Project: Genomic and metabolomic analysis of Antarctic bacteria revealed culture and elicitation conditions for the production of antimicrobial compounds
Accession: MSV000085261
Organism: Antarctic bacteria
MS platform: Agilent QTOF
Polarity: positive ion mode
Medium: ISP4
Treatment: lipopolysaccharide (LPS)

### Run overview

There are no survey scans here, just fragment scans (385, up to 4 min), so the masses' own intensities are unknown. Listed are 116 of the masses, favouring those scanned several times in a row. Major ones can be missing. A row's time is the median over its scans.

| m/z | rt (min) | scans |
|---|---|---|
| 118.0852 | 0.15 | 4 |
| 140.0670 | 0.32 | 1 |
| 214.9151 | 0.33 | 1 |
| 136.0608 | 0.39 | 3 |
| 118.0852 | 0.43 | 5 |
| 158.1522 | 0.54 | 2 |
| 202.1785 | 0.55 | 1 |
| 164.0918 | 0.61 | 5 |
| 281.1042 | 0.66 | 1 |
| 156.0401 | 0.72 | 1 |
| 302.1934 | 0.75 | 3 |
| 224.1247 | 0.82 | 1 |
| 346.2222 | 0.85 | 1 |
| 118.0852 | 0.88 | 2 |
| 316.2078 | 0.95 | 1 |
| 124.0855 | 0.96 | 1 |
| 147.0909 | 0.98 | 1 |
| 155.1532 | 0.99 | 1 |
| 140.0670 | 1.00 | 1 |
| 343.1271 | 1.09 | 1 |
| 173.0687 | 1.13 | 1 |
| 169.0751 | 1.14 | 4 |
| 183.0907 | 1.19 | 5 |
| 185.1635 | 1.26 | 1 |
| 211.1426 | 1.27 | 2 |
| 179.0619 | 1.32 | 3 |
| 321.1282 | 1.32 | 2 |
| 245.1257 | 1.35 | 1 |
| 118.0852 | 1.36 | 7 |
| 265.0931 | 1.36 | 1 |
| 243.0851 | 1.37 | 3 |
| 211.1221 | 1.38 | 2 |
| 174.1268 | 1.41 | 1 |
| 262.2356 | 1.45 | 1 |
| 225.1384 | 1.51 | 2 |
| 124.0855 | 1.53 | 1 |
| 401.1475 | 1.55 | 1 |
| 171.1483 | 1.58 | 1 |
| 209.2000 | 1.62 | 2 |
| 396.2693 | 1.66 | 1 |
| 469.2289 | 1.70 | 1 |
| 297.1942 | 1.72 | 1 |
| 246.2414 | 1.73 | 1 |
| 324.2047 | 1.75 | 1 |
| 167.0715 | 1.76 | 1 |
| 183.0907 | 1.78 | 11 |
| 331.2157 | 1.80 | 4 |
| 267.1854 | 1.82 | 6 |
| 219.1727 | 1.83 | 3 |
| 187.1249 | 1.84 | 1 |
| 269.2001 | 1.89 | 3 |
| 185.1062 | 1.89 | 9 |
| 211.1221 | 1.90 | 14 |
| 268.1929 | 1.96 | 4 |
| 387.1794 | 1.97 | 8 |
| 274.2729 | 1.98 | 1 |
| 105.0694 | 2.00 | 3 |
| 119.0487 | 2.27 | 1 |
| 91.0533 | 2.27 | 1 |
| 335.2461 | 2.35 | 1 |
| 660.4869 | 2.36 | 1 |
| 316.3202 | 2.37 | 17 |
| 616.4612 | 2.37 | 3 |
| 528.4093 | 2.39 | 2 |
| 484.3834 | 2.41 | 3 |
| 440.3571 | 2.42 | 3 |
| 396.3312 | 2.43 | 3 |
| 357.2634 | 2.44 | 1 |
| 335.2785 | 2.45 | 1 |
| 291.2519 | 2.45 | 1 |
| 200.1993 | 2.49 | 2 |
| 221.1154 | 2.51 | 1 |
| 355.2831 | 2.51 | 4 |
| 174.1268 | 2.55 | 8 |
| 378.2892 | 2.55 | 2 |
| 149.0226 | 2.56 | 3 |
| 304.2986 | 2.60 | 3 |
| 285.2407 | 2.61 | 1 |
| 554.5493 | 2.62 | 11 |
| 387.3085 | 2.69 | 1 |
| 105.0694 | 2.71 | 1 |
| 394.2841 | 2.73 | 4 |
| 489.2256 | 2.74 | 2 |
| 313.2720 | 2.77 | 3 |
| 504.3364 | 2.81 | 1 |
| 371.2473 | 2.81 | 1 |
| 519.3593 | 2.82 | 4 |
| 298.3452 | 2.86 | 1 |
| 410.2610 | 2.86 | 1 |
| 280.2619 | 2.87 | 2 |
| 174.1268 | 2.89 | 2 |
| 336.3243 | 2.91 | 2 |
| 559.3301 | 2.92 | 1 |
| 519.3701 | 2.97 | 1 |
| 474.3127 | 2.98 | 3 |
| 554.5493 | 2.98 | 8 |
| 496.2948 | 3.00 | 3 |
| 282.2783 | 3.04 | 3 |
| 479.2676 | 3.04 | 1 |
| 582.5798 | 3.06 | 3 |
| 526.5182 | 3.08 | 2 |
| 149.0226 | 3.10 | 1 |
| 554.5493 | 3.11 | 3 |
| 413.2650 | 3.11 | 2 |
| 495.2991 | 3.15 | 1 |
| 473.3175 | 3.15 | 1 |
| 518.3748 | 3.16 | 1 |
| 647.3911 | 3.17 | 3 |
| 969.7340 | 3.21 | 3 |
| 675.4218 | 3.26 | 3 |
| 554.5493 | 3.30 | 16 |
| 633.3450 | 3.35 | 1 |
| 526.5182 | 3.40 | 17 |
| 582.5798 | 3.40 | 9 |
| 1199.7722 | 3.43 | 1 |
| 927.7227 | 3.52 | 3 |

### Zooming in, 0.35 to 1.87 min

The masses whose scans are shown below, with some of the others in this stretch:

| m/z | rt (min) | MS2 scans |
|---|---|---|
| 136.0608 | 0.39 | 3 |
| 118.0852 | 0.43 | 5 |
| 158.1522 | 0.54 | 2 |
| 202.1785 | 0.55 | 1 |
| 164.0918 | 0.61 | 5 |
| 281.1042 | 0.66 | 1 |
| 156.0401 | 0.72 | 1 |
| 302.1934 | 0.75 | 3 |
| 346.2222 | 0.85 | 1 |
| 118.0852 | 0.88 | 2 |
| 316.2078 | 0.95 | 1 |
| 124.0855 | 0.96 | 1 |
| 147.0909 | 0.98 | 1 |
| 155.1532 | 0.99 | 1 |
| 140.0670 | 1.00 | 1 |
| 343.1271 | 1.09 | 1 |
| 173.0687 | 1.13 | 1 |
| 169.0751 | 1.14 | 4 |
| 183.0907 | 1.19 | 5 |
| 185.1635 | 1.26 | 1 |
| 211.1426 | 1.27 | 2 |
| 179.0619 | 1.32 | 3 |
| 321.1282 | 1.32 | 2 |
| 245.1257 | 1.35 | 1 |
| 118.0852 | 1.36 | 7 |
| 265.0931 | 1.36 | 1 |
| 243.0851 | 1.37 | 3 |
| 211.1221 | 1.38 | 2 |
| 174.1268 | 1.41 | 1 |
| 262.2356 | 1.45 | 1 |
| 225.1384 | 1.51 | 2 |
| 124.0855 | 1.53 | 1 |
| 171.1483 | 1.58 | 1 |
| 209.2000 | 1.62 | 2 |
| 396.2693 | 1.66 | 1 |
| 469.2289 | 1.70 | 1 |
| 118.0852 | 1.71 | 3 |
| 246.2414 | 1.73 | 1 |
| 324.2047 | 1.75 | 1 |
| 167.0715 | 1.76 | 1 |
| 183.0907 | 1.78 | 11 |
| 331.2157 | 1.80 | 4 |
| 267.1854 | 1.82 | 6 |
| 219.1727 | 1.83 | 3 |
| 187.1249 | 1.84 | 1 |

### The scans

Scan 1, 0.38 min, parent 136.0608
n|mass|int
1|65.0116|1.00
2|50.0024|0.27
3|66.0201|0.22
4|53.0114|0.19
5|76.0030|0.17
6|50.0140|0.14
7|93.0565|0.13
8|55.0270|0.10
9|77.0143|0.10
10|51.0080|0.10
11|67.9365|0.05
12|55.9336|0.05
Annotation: Ion formula C5H6N5+; adduct and structure open.

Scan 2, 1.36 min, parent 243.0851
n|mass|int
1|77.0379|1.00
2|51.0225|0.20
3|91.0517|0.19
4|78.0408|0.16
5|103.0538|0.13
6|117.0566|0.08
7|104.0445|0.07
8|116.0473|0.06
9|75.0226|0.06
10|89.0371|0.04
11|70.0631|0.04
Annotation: lumichrome, Cc1cc2nc3[nH]c(=O)[nH]c(=O)c3nc2cc1C; C12H10N4O2, [M+H]+. No standard was run.
Chance of each structure for C12H10N4O2 [M+H]+: lumichrome, Cc1cc2nc3[nH]c(=O)[nH]c(=O)c3nc2cc1C (0.95) | something else (0.05)

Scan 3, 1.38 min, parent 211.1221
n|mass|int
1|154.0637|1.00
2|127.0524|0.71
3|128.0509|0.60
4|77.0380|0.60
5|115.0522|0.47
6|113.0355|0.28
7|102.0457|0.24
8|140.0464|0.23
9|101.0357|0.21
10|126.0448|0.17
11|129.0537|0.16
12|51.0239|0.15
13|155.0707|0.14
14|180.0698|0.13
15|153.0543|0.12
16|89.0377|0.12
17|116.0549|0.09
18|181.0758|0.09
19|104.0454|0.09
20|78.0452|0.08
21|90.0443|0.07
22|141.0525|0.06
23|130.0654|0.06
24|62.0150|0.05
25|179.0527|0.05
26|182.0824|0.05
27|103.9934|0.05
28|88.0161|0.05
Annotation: C14H15N2+; most likely C14H14N2 as [M+H]+. No structure assigned.
Chance of each structure for C14H14N2 [M+H]+: 1-propyl-9H-pyrido[3,4-b]indole, CCCc1nccc2c1[nH]c1ccccc12 (0.41) | something else (0.59)

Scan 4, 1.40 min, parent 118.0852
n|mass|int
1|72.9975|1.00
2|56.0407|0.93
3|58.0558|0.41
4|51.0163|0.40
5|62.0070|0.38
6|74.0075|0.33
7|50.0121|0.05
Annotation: Best ion formula, uncertain: C5H12NO2+. A better scan would help confirm this. Some main peaks are unassigned, so the spectrum may be mixed.

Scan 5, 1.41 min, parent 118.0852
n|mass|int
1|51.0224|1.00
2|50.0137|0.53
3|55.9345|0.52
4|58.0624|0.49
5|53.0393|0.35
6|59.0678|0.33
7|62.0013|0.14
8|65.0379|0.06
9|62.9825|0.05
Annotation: Assigned product ions: 65.0379 C5H5+, 53.0393 C4H5+, 51.0224 C4H3+. Best ion formula, uncertain: C5H12NO2+.

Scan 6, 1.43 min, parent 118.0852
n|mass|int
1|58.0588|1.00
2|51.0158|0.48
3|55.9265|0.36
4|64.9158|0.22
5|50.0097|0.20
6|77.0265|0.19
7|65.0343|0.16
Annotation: Best ion formula, uncertain: C5H12NO2+. Some main peaks are unassigned, so the spectrum may be mixed.

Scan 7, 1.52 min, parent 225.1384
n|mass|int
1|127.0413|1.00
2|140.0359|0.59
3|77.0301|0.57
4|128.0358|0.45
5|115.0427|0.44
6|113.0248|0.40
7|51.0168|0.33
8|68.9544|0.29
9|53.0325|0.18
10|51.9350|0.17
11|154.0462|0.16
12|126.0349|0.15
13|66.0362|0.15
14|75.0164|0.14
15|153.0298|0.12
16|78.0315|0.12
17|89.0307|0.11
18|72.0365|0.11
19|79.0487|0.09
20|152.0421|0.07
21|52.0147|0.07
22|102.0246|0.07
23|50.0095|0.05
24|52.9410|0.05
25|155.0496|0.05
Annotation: C15H17N2+; most likely C15H16N2 as [M+H]+. No structure assigned. A better scan would help confirm this.
Chance of each structure for C15H16N2 [M+H]+: 1-butyl-9H-pyrido[3,4-b]indole, CCCCc1nccc2c1[nH]c1ccccc12 (0.21) | 1-(2-methylpropyl)-9H-pyrido[3,4-b]indole, CC(C)Cc1nccc2c1[nH]c1ccccc12 (0.15) | something else (0.64)

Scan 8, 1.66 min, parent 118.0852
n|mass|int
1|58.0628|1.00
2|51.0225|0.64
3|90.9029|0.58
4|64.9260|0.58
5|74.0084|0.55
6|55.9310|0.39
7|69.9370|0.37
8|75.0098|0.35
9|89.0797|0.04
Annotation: Best ion formula, uncertain: C5H12NO2+. Some main peaks are unassigned, so the spectrum may be mixed.

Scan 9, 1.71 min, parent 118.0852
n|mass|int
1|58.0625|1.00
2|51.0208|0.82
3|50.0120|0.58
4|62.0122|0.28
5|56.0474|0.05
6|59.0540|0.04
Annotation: Ion formula C5H12NO2+; adduct and structure open. A better scan would help confirm this. Some main peaks are unassigned, so the spectrum may be mixed.

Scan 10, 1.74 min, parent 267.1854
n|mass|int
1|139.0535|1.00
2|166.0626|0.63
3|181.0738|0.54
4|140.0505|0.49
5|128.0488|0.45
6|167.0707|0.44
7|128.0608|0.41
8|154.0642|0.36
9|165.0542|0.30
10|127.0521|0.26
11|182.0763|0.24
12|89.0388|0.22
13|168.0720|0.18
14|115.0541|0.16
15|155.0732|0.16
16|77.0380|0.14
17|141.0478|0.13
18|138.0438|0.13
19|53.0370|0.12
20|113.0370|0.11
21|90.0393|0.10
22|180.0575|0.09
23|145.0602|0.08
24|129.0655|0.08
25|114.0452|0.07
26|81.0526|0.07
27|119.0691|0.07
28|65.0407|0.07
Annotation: Likely calcium adduct ion: CaC14H29NO+.

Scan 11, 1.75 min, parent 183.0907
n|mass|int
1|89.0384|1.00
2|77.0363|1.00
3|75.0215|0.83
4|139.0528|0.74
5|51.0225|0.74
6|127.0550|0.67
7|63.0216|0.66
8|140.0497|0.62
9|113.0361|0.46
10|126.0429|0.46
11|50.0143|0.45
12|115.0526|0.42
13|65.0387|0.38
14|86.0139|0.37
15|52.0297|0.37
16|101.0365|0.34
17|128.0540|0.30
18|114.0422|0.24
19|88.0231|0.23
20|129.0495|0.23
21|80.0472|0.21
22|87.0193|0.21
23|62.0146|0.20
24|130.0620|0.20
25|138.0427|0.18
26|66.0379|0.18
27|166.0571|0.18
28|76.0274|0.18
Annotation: C12H11N2+; most likely C12H10N2 as [M+H]+. No structure assigned.
Chance of each structure for C12H10N2 [M+H]+: 5,10-dihydrophenazine, c1ccc2c(c1)Nc1ccccc1N2 (0.07) | 9H-carbazol-3-amine, Nc1ccc2[nH]c3ccccc3c2c1 (0.05) | something else (0.88)

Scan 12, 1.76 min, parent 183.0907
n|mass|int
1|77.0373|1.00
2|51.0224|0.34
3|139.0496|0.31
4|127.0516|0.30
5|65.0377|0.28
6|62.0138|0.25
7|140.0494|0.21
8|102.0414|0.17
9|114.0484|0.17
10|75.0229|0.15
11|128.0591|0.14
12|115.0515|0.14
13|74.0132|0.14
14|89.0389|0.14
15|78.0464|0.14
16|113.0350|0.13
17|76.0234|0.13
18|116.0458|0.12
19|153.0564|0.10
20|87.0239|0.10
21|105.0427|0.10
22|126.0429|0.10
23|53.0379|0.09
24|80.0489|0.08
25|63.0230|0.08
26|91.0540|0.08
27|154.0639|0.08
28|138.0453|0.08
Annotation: C12H11N2+; most likely C12H10N2 as [M+H]+. No structure assigned. A better scan would help confirm this.
Chance of each structure for C12H10N2 [M+H]+: 5,10-dihydrophenazine, c1ccc2c(c1)Nc1ccccc1N2 (0.07) | 9H-carbazol-3-amine, Nc1ccc2[nH]c3ccccc3c2c1 (0.05) | something else (0.88)

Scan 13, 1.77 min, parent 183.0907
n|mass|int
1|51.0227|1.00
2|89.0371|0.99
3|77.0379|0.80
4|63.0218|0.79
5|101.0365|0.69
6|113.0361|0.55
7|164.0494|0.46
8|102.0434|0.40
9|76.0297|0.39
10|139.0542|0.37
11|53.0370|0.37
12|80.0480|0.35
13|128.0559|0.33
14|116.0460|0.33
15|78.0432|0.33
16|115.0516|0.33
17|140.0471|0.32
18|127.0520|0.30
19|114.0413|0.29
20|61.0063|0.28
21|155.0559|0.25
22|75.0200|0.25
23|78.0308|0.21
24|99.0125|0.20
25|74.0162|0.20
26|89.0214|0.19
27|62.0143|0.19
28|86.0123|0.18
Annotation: Ion formula C12H11N2+; adduct and structure open. A better scan would help confirm this. Some main peaks are unassigned, so the spectrum may be mixed.

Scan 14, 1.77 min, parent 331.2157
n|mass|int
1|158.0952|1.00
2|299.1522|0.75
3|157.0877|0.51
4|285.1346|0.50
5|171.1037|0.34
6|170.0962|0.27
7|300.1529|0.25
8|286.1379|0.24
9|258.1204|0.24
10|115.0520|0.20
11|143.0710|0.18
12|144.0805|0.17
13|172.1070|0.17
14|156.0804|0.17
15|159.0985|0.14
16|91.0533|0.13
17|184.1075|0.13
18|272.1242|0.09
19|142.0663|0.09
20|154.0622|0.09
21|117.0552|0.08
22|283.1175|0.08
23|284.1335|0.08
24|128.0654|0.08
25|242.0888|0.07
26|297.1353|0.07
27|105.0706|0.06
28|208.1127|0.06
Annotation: [M]+ of C23H27N2; best candidate, uncertain: CN1C(=CC2=[N+](C)c3ccccc3C2(C)C)C(C)(C)c2ccccc21.
Chance of each structure for C23H27N2 [M]+: CN1C(=CC2=[N+](C)c3ccccc3C2(C)C)C(C)(C)c2ccccc21 (0.60) | something else (0.40)

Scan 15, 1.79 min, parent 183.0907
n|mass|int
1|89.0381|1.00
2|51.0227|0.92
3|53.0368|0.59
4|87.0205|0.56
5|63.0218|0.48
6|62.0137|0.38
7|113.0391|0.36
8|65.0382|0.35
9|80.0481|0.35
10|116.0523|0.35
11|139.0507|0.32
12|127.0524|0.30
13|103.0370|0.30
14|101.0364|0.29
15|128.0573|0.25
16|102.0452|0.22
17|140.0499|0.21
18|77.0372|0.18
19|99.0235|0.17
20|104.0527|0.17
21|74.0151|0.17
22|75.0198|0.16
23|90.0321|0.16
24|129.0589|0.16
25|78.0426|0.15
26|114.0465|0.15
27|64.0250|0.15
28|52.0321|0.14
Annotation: C12H11N2+; most likely C12H10N2 as [M+H]+. No structure assigned. A better scan would help confirm this.
Chance of each structure for C12H10N2 [M+H]+: 5,10-dihydrophenazine, c1ccc2c(c1)Nc1ccccc1N2 (0.20) | something else (0.80)

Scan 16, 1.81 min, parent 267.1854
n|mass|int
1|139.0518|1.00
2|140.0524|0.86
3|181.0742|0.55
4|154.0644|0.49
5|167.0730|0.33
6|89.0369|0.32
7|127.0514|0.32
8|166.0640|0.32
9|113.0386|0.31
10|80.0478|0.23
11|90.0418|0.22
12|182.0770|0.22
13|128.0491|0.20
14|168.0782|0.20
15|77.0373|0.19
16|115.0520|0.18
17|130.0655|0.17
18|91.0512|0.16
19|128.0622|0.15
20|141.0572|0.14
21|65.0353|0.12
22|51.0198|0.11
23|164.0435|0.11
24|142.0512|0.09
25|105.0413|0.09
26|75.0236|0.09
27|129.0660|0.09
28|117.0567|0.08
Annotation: Likely calcium adduct ion: CaC14H29NO+.

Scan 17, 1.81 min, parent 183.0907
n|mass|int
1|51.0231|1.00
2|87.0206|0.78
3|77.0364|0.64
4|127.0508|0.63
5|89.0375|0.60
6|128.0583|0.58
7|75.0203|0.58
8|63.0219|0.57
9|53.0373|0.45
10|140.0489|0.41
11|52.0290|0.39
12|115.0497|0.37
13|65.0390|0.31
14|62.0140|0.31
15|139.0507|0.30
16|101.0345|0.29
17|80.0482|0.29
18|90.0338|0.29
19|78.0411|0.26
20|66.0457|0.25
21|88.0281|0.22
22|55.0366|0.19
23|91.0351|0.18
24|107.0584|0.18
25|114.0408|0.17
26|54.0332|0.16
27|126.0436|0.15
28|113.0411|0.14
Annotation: C12H11N2+; most likely C12H10N2 as [M+H]+. No structure assigned. Some main peaks are unassigned, so the spectrum may be mixed.

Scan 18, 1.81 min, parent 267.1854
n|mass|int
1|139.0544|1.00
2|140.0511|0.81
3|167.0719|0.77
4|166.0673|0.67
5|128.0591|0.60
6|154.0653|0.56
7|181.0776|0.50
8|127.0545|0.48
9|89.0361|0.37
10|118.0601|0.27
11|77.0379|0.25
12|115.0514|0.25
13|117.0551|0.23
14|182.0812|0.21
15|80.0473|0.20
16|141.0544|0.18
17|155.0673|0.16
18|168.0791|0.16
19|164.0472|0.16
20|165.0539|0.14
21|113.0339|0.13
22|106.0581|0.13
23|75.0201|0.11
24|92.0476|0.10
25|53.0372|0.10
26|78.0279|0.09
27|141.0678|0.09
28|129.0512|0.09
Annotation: Likely calcium adduct ion: CaC14H29NO+.

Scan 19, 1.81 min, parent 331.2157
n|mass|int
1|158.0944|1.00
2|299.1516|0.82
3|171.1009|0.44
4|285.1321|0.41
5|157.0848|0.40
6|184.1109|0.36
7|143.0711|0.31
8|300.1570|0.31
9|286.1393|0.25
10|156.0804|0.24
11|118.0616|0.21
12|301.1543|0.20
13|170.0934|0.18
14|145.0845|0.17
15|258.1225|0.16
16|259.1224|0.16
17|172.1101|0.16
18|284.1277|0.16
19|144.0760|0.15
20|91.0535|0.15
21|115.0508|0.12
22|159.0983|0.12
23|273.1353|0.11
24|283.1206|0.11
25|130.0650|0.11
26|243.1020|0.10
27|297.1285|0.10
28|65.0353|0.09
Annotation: Best ion formula, uncertain: C23H27N2+. A better scan would help confirm this. Some main peaks are unassigned, so the spectrum may be mixed.

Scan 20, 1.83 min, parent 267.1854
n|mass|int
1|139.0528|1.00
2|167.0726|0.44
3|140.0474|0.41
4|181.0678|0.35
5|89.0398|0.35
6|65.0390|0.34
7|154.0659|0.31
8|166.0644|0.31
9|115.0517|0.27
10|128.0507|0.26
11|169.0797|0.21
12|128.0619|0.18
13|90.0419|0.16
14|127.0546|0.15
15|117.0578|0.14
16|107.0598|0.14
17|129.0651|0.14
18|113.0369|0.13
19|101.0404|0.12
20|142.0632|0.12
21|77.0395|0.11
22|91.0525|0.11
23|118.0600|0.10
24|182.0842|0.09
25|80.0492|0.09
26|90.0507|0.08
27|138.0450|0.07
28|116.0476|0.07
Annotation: Likely calcium adduct ion: CaC14H29NO+.

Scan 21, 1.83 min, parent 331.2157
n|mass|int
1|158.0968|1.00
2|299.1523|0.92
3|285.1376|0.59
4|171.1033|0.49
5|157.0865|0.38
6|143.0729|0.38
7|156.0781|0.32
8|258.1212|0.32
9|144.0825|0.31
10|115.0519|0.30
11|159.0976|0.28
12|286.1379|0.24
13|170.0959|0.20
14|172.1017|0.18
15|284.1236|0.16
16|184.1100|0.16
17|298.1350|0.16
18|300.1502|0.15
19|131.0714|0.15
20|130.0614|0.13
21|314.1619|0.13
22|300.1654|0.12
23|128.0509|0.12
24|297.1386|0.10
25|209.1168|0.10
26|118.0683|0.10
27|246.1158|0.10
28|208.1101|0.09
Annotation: [M]+ of C23H27N2; best candidate, uncertain: CN1C(=CC2=[N+](C)c3ccccc3C2(C)C)C(C)(C)c2ccccc21. Some main peaks are unassigned, so the spectrum may be mixed.

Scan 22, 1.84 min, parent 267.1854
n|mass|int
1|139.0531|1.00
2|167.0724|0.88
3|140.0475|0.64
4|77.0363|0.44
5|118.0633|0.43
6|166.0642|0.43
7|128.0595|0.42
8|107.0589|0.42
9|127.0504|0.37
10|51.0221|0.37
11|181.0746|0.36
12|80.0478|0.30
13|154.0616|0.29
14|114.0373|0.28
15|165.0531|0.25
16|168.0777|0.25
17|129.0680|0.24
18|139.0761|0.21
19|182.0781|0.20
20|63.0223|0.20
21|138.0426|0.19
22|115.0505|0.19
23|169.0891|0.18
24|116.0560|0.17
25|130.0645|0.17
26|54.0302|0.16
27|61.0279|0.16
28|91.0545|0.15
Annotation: Best ion formula, uncertain: C18H23N2+.
Chance of each structure for C18H22N2 [M+H]+: CC(C)CC(C)N=C1C=CC(=Nc2ccccc2)C=C1 (0.43) | 1-N-hexyl-4-N-phenylcyclohexa-2,5-diene-1,4-diimine, CCCCCCN=C1C=CC(=Nc2ccccc2)C=C1 (0.06) | something else (0.51)

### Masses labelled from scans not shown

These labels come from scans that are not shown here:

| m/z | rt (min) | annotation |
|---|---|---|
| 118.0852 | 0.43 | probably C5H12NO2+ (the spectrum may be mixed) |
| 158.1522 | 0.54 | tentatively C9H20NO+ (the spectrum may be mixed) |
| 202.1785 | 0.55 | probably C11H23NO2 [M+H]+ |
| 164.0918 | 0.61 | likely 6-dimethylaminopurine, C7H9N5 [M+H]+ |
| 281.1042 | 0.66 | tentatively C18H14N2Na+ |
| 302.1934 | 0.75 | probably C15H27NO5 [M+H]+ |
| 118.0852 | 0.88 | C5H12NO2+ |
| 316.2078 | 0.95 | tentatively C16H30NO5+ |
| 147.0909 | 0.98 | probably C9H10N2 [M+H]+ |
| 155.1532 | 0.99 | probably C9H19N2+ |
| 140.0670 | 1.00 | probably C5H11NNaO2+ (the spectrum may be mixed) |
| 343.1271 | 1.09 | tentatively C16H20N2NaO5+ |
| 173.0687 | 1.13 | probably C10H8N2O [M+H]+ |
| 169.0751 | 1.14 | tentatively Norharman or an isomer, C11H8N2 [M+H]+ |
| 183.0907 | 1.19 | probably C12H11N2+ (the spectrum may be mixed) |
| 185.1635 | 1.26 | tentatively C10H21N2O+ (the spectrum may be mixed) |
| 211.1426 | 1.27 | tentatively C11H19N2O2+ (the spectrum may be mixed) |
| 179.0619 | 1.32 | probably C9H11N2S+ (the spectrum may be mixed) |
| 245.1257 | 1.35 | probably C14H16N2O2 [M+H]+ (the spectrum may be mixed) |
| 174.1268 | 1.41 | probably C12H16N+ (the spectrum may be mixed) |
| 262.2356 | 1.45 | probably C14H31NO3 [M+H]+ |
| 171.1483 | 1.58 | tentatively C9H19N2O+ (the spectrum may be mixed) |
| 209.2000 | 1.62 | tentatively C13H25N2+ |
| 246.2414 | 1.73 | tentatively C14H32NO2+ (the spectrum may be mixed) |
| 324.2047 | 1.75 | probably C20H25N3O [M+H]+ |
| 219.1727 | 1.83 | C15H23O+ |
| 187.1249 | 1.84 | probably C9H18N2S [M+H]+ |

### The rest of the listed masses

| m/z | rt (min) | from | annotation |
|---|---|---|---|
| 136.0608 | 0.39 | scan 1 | C5H6N5+ |
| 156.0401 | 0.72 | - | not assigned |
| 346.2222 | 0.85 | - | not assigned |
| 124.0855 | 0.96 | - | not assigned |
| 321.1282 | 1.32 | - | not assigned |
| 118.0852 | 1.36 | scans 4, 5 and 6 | tentatively C5H12NO2+ (the spectrum may be mixed) |
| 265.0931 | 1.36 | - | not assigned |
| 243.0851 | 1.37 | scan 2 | lumichrome, C12H10N4O2 [M+H]+ |
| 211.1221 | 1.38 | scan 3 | probably C14H14N2 [M+H]+ |
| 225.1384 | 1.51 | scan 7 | probably C15H16N2 [M+H]+ |
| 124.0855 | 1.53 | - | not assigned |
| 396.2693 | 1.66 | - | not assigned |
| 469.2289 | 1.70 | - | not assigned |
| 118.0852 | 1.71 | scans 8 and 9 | tentatively C5H12NO2+ (the spectrum may be mixed) |
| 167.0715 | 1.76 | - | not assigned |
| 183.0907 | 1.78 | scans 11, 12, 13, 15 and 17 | probably C12H10N2 [M+H]+ |
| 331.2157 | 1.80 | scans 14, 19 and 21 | tentatively CN1C(=CC2=[N+](C)c3ccccc3C2(C)C)C(C)(C)c2ccccc21, C23H27N2 [M]+, usually a lab contaminant |
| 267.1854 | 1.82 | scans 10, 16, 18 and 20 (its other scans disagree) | probably a calcium adduct ion |